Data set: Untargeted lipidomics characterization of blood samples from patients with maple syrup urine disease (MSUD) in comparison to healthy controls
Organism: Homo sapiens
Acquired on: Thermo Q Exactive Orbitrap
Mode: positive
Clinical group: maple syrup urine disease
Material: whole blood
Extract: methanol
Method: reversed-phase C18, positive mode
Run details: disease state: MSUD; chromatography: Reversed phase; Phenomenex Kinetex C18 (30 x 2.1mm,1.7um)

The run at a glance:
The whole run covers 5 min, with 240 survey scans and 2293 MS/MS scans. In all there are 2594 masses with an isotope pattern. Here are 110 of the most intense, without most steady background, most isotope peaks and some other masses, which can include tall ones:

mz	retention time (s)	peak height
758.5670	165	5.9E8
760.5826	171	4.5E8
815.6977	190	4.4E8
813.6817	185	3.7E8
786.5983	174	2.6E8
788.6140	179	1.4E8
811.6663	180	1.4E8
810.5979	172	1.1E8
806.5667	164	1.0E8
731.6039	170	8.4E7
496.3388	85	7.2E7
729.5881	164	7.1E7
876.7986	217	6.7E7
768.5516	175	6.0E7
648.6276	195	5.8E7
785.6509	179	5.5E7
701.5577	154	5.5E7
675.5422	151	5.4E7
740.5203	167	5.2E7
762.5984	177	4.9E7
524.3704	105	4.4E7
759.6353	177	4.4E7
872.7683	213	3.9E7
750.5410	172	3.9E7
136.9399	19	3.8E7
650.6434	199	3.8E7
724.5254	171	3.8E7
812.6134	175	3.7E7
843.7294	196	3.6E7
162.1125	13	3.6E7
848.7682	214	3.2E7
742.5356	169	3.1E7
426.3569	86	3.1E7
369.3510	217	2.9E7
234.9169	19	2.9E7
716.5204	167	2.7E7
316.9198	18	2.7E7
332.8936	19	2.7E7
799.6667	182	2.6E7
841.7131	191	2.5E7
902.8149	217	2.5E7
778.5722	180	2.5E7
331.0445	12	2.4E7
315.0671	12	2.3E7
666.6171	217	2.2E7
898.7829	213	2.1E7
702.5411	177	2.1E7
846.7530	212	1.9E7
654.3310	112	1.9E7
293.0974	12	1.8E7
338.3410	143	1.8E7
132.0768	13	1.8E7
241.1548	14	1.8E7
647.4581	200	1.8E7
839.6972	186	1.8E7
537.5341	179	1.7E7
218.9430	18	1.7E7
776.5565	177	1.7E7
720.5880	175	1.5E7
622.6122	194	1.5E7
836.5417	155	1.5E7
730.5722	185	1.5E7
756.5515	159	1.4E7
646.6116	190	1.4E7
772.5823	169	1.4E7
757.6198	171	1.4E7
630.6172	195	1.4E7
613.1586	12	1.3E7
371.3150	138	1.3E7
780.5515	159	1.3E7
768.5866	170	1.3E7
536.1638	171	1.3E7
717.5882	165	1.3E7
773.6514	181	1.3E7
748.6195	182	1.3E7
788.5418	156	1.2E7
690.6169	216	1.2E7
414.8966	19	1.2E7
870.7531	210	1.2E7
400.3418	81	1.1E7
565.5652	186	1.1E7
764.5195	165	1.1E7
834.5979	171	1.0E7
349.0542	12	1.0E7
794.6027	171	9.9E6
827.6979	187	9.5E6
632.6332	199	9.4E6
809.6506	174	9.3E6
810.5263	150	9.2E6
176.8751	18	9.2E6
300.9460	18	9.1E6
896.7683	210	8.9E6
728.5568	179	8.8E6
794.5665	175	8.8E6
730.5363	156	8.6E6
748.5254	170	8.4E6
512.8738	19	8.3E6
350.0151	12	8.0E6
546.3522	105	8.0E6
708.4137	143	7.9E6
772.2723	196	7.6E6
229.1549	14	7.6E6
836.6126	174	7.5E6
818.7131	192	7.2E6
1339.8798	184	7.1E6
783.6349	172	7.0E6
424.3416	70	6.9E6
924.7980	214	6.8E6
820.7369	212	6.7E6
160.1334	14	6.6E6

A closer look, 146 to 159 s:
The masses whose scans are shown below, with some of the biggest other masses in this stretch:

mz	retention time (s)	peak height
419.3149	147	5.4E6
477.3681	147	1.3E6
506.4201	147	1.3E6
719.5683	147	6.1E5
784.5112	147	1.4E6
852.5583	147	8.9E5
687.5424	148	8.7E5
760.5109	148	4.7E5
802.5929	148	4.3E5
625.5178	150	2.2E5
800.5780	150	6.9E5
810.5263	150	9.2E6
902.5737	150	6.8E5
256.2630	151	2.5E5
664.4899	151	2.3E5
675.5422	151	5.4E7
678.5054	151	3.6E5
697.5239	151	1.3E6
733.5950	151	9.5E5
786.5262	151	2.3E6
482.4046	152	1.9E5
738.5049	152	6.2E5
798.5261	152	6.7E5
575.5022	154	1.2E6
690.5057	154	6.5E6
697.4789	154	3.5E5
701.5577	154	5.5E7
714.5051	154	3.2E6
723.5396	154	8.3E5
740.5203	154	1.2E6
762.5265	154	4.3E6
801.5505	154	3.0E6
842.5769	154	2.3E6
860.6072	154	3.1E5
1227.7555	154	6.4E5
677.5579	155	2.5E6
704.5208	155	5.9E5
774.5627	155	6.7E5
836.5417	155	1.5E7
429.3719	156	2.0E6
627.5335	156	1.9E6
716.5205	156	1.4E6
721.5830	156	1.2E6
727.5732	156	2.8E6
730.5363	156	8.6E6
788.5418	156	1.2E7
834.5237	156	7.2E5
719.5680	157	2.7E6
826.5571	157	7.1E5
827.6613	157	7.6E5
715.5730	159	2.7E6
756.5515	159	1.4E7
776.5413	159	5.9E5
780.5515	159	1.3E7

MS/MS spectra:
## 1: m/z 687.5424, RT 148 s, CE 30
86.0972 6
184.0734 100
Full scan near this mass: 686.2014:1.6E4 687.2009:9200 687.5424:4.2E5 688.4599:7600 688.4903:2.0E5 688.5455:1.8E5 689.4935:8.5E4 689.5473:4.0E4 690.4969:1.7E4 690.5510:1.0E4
sphingomyelin; SM 33:2;O2; C38H75N2O6P; [M+H]+. Only the total of carbons and double bonds is known.
Peak formulas, by exact mass: 86.0972 = C5H12N+ | 184.0734 = C5H15NO4P+

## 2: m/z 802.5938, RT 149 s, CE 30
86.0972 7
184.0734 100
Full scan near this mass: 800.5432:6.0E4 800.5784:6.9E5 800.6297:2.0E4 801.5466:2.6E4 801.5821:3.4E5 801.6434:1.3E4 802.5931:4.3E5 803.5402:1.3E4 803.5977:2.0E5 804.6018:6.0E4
Lipid PC 36:2;O (C44H84NO9P, [M+H]+); chains and positions are not fixed.
Peak formulas, by exact mass: 86.0972 = C5H12N+ | 184.0734 = C5H15NO4P+

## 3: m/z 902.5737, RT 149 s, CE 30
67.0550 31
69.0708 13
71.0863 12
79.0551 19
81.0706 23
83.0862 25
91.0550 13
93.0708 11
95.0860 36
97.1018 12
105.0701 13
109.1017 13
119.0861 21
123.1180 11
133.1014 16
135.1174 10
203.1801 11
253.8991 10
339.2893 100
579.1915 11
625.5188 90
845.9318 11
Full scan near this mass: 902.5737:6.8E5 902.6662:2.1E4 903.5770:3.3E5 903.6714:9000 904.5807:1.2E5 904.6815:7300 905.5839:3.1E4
phosphatidylinositol; PI 38:5; C47H81O13P; [M+NH4]+.
Peak formulas, by exact mass: 67.0550 = C5H7+ | 69.0708 = C5H9+ | 71.0863 = C5H11+ | 79.0551 = C6H7+ | 81.0706 = C6H9+ | 83.0862 = C6H11+ | 91.0550 = C7H7+ | 93.0708 = C7H9+ | 95.0860 = C7H11+ | 97.1018 = C7H13+ | 105.0701 = C8H9+ | 109.1017 = C8H13+ | 119.0861 = C9H11+ | 123.1180 = C9H15+ | 133.1014 = C10H13+ | 135.1174 = C10H15+ | 203.1801 = C15H23+ | 339.2893 = C21H39O3+

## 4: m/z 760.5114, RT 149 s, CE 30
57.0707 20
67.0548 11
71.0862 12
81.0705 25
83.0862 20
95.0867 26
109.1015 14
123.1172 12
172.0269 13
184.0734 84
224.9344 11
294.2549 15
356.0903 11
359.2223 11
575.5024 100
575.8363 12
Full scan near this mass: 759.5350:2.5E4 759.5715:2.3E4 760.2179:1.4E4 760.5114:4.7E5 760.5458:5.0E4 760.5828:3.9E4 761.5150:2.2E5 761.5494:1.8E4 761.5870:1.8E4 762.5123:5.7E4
[M+H]+ of PS 34:2, C40H74NO10P (rule-based lipid annotation).
Peak formulas, by exact mass: 57.0707 = C4H9+ | 67.0548 = C5H7+ | 71.0862 = C5H11+ | 81.0705 = C6H9+ | 83.0862 = C6H11+ | 95.0867 = C7H11+ | 109.1015 = C8H13+ | 123.1172 = C9H15+ | 356.0903 = C15H19NO7P+

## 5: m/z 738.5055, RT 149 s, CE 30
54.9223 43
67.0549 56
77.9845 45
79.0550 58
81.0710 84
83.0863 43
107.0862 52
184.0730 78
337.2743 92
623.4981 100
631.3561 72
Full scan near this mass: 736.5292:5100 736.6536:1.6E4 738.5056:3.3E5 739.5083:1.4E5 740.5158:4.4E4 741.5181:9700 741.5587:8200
Tentative composition C41H73NO8P+. Class: Glycerophospholipids.
Peak formulas, by exact mass: 67.0549 = C5H7+ | 79.0550 = C6H7+ | 81.0710 = C6H9+ | 83.0863 = C6H11+ | 107.0862 = C8H11+ | 337.2743 = C21H37O3+

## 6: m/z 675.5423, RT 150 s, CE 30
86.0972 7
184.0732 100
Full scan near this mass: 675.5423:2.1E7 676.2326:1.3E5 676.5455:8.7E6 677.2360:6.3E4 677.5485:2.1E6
sphingomyelin; SM 32:1;O2; C37H75N2O6P; [M+H]+.
Peak formulas, by exact mass: 86.0972 = C5H12N+ | 184.0732 = C5H15NO4P+

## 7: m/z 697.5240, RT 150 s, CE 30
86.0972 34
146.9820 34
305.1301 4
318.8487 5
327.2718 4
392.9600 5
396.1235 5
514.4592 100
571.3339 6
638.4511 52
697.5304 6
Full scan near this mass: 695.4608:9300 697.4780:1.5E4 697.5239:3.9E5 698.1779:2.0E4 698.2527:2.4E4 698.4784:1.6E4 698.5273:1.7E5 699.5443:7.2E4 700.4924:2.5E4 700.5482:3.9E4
Comes out with scan 6, and together they fit one molecule, C37H75N2O6P, as [M+H]+ there and [M+Na]+ here. Lipid SM 32:1;O2 (C37H75N2O6P, [M+Na]+); chains and positions are not fixed.
Peak formulas, by exact mass: 86.0972 = C5H12N+ | 146.9820 = C2H5NaO4P+ | 514.4592 = C32H61NNaO2+ (loss of C5H14NO4P) | 697.5304 = precursor

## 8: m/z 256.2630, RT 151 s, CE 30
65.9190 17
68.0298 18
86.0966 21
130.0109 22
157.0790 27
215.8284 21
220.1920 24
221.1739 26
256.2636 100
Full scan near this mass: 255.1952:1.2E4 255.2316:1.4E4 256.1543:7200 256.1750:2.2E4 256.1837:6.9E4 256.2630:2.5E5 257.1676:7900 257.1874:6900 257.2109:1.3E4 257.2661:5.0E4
Tentative composition C16H34NO+.

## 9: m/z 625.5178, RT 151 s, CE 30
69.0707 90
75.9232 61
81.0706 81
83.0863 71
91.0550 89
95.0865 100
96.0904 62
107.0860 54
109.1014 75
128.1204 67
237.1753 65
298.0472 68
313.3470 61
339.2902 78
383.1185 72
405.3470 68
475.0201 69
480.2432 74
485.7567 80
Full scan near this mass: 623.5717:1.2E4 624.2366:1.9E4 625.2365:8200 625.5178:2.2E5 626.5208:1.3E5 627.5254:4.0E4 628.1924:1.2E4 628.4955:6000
Elutes with scan 3, whose fragments include this mass, so it may be a piece broken off in the ion source. From this scan alone: Tentative composition C41H69O4+.
Ranked candidates for C41H68O4 [M+H]+: CC(C)=CCCC(C)=CCOC(OCC=C(C)CCC=C(C)C)(OCC=C(C)CCC=C(C)C)OCC=C(C)CCC=C(C)C: 0.06 | something else: 0.94
Peak formulas, by exact mass: 69.0707 = C5H9+ | 81.0706 = C6H9+ | 83.0863 = C6H11+ | 91.0550 = C7H7+ | 95.0865 = C7H11+ | 107.0860 = C8H11+ | 109.1014 = C8H13+ | 313.3470 = C21H45O+ | 339.2902 = C21H39O3+

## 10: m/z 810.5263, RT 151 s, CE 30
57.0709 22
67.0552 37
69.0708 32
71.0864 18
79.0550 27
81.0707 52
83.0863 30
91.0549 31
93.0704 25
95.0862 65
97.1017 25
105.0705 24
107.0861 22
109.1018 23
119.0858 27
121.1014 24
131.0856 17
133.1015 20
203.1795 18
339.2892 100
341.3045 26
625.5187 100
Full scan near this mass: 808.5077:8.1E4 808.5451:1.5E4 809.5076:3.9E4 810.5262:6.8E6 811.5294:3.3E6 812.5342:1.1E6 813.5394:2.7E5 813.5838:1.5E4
Fragments are those of a phosphatidylserine. Mass fits PS 38:5, C44H76NO10P, as [M+H]+.
Peak formulas, by exact mass: 57.0709 = C4H9+ | 67.0552 = C5H7+ | 69.0708 = C5H9+ | 71.0864 = C5H11+ | 79.0550 = C6H7+ | 81.0707 = C6H9+ | 83.0863 = C6H11+ | 91.0549 = C7H7+ | 93.0704 = C7H9+ | 95.0862 = C7H11+ | 97.1017 = C7H13+ | 105.0705 = C8H9+ | 107.0861 = C8H11+ | 109.1018 = C8H13+ | 119.0858 = C9H11+ | 121.1014 = C9H13+ | 131.0856 = C10H11+ | 133.1015 = C10H13+ | 203.1795 = C15H23+ | 339.2892 = C21H39O3+

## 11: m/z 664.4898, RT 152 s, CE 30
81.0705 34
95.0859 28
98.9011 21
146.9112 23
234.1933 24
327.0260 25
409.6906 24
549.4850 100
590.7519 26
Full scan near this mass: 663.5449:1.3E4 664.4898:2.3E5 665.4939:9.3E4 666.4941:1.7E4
Tentative composition C35H71NO8P+.

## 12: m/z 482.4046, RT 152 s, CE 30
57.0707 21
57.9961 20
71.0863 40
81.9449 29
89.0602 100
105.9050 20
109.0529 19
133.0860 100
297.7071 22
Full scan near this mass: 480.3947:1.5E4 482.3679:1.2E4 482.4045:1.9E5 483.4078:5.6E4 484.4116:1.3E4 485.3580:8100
[M+NH4]+ of C25H52O7; a weak lead is CCCCCCCCCCCCCOCCOCCOCCOCCOCCOCCO or something close to it.
Ranked candidates for C25H52O7 [M+NH4]+: CCCCCCCCCCCCCOCCOCCOCCOCCOCCOCCO: 0.29 | CC(C)CCCCCCCCCCOCCOCCOCCOCCOCCOCCO: 0.04 | something else: 0.67
Peak formulas, by exact mass: 57.0707 = C4H9+ | 71.0863 = C5H11+

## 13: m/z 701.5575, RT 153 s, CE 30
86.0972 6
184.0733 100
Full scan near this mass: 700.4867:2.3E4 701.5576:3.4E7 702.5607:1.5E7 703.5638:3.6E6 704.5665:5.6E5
SM 34:2;O2, C39H77N2O6P, [M+H]+; sphingomyelin by its class-specific fragments.
Peak formulas, by exact mass: 86.0972 = C5H12N+ | 184.0733 = C5H15NO4P+

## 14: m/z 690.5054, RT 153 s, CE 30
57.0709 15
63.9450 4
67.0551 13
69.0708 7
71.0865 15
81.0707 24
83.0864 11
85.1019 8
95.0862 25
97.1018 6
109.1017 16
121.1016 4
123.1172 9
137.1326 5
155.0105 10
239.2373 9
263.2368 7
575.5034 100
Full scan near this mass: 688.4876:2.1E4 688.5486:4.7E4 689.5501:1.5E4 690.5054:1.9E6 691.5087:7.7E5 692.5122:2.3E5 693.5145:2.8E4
Ion formula C37H73NO8P+; adduct and structure open. Class: Glycerophospholipids.
Peak formulas, by exact mass: 57.0709 = C4H9+ | 67.0551 = C5H7+ | 69.0708 = C5H9+ | 71.0865 = C5H11+ | 81.0707 = C6H9+ | 83.0864 = C6H11+ | 85.1019 = C6H13+ | 95.0862 = C7H11+ | 97.1018 = C7H13+ | 109.1017 = C8H13+ | 121.1016 = C9H13+ | 123.1172 = C9H15+ | 137.1326 = C10H17+ | 155.0105 = C3H8O5P+ | 239.2373 = C16H31O+ | 263.2368 = C18H31O+

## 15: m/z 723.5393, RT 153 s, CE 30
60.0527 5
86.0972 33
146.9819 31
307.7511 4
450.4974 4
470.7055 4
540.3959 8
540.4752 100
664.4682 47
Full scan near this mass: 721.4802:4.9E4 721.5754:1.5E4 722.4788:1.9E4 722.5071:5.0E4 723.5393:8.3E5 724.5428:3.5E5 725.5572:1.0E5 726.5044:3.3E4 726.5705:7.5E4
Appears at about the same time as scan 13, and the two masses fit one molecule, C39H77N2O6P, as [M+H]+ there and [M+Na]+ here. Lipid SM 34:2;O2 (C39H77N2O6P, [M+Na]+); chains and positions are not fixed.
Peak formulas, by exact mass: 86.0972 = C5H12N+ | 146.9819 = C2H5NaO4P+ | 540.4752 = C34H63NNaO2+ (loss of C5H14NO4P) | 664.4682 = C36H68NNaO6P+ (loss of C3H9N)

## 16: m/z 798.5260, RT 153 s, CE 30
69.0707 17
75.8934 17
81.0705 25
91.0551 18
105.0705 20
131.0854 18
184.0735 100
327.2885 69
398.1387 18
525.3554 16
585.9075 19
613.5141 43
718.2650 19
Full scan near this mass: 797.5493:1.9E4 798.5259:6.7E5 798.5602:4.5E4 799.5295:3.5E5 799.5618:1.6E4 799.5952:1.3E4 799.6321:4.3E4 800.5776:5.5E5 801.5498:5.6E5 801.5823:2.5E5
Likely formula C43H76NO10P ([M+H]+, ion C43H77NO10P+). Class: Glycerophospholipids.
Peak formulas, by exact mass: 69.0707 = C5H9+ | 81.0705 = C6H9+ | 91.0551 = C7H7+ | 105.0705 = C8H9+ | 131.0854 = C10H11+ | 184.0735 = C5H15NO4P+ | 525.3554 = C26H54O8P+

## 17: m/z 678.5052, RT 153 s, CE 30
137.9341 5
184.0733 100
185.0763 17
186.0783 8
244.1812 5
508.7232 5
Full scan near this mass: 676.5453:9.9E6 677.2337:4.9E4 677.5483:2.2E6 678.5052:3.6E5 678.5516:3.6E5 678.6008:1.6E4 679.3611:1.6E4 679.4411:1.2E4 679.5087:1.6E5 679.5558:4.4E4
Lipid PC 28:0 (C36H72NO8P, [M+H]+); chains and positions are not fixed.
Peak formulas, by exact mass: 184.0733 = C5H15NO4P+

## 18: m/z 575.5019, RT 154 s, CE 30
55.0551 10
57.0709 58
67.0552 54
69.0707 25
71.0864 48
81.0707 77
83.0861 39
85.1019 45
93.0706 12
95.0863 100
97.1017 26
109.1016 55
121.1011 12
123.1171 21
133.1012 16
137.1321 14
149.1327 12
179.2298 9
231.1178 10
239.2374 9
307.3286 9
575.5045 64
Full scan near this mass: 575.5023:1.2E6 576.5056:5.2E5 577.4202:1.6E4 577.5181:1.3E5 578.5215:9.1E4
Appears at about the same time as scan 14, which has this ion among its fragments, so it may be a piece formed before the scan. From this scan alone: Ion formula C37H67O4+; adduct and structure open. Class: Glycerolipids.
Peak formulas, by exact mass: 55.0551 = C4H7+ | 57.0709 = C4H9+ | 67.0552 = C5H7+ | 69.0707 = C5H9+ | 71.0864 = C5H11+ | 81.0707 = C6H9+ | 83.0861 = C6H11+ | 85.1019 = C6H13+ | 93.0706 = C7H9+ | 95.0863 = C7H11+ | 97.1017 = C7H13+ | 109.1016 = C8H13+ | 121.1011 = C9H13+ | 123.1171 = C9H15+ | 133.1012 = C10H13+ | 137.1321 = C10H17+ | 149.1327 = C11H17+ | 239.2374 = C16H31O+ | 575.5045 = precursor

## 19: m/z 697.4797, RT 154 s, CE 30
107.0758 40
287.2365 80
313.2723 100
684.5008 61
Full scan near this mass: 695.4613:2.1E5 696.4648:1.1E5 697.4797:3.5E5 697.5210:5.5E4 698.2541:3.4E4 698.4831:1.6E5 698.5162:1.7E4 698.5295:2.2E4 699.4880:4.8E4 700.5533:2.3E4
Tentative composition C39H70O8P+. This ion alone may not settle the call.

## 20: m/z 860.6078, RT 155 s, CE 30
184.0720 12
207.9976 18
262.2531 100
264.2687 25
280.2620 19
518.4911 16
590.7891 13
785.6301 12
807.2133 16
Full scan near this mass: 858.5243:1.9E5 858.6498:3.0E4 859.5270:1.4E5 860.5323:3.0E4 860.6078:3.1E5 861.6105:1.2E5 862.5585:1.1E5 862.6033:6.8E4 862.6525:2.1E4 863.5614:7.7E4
Likely the lipid Hex2Cer 34:2;O2 (C46H85NO13, [M+H]+).
Peak formulas, by exact mass: 262.2531 = C18H32N+ | 264.2687 = C18H34N+

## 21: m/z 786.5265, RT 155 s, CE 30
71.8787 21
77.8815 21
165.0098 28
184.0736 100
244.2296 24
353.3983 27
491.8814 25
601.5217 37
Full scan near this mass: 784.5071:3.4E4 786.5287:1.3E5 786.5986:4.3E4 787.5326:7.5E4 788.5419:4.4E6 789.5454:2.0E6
Level 3: PS 36:3 | C42H76NO10P | [M+H]+. Only the total of carbons and double bonds is known.
Peak formulas, by exact mass: 601.5217 = C39H69O4+ (loss of C3H8NO6P)

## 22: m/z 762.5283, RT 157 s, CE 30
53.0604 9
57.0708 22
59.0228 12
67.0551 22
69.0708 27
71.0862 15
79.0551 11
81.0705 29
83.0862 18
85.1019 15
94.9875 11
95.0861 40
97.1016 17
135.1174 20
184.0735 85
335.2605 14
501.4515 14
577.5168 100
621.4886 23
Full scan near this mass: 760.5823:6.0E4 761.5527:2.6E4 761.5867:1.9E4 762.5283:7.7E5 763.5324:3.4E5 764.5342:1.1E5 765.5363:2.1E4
Ion formula C40H77NO10P+; adduct and structure open. Class: Glycerophospholipids.
Peak formulas, by exact mass: 57.0708 = C4H9+ | 67.0551 = C5H7+ | 69.0708 = C5H9+ | 71.0862 = C5H11+ | 79.0551 = C6H7+ | 81.0705 = C6H9+ | 83.0862 = C6H11+ | 85.1019 = C6H13+ | 95.0861 = C7H11+ | 97.1016 = C7H13+ | 135.1174 = C10H15+ | 184.0735 = C5H15NO4P+ | 335.2605 = C21H35O3+ | 501.4515 = C30H61O5+ | 621.4886 = C34H70O7P+ (loss of C6H7NO3)

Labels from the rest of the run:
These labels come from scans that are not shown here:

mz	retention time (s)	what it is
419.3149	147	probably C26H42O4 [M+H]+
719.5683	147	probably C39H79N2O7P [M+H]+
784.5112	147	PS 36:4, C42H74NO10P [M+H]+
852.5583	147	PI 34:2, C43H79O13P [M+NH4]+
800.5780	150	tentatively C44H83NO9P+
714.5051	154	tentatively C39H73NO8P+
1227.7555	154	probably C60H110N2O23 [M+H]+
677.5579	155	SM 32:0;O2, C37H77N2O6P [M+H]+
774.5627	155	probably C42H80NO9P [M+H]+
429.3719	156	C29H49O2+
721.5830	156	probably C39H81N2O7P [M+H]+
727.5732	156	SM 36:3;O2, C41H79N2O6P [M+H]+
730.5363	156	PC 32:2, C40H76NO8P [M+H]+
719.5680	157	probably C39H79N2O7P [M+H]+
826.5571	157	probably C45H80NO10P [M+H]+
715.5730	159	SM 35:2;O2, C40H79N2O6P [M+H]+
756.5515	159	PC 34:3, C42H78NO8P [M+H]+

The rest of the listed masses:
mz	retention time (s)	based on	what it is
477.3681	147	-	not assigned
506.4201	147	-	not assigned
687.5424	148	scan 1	SM 33:2;O2, C38H75N2O6P [M+H]+
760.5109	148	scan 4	PS 34:2, C40H74NO10P [M+H]+
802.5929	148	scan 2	PC 36:2;O, C44H84NO9P [M+H]+
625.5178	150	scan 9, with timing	C41H69O4+, probably an in-source fragment of the molecule that gives 902.5737 (PI 38:5)
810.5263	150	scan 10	PS 38:5, C44H76NO10P [M+H]+
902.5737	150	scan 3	PI 38:5, C47H81O13P [M+NH4]+
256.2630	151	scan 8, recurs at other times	tentatively C16H34NO+ (perhaps background, or a peak's tail)
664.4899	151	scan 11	tentatively C35H71NO8P+
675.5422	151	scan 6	SM 32:1;O2, C37H75N2O6P [M+H]+
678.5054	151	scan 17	PC 28:0, C36H72NO8P [M+H]+
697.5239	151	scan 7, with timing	probably [M+Na]+ of the molecule that gives 675.5422 (SM 32:1;O2)
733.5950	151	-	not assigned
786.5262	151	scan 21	PS 36:3, C42H76NO10P [M+H]+
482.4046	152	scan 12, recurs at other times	tentatively CCCCCCCCCCCCCOCCOCCOCCOCCOCCOCCO or an isomer, C25H52O7 [M+NH4]+, usually a lab contaminant (perhaps background, or a peak's tail)
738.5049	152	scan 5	tentatively C41H73NO8P+
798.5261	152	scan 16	probably C43H76NO10P [M+H]+
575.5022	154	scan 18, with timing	C37H67O4+, probably an in-source fragment of the molecule that gives 690.5057 (C37H73NO8P+)
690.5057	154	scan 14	C37H73NO8P+
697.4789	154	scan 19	tentatively C39H70O8P+
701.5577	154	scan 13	SM 34:2;O2, C39H77N2O6P [M+H]+
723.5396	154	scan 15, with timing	probably [M+Na]+ of the molecule that gives 701.5577 (SM 34:2;O2)
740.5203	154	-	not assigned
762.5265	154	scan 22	C40H77NO10P+
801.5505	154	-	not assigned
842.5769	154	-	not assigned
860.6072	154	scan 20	likely Hex2Cer 34:2;O2, C46H85NO13 [M+H]+
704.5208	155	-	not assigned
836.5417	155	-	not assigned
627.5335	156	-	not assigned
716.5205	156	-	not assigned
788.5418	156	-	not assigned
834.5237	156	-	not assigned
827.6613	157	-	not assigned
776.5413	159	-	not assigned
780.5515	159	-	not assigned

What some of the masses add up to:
- At 150 s, 2 masses probably come from one molecule, PI 38:5 (C47H81O13P): 902.5737 [M+NH4]+ and 625.5178 fragment.
- At 151 s, 2 masses probably come from one molecule, SM 32:1;O2 (C37H75N2O6P): 675.5422 [M+H]+ and 697.5239 [M+Na]+.
- At 154 s, 2 masses probably come from one molecule, SM 34:2;O2 (C39H77N2O6P): 701.5577 [M+H]+ and 723.5396 [M+Na]+.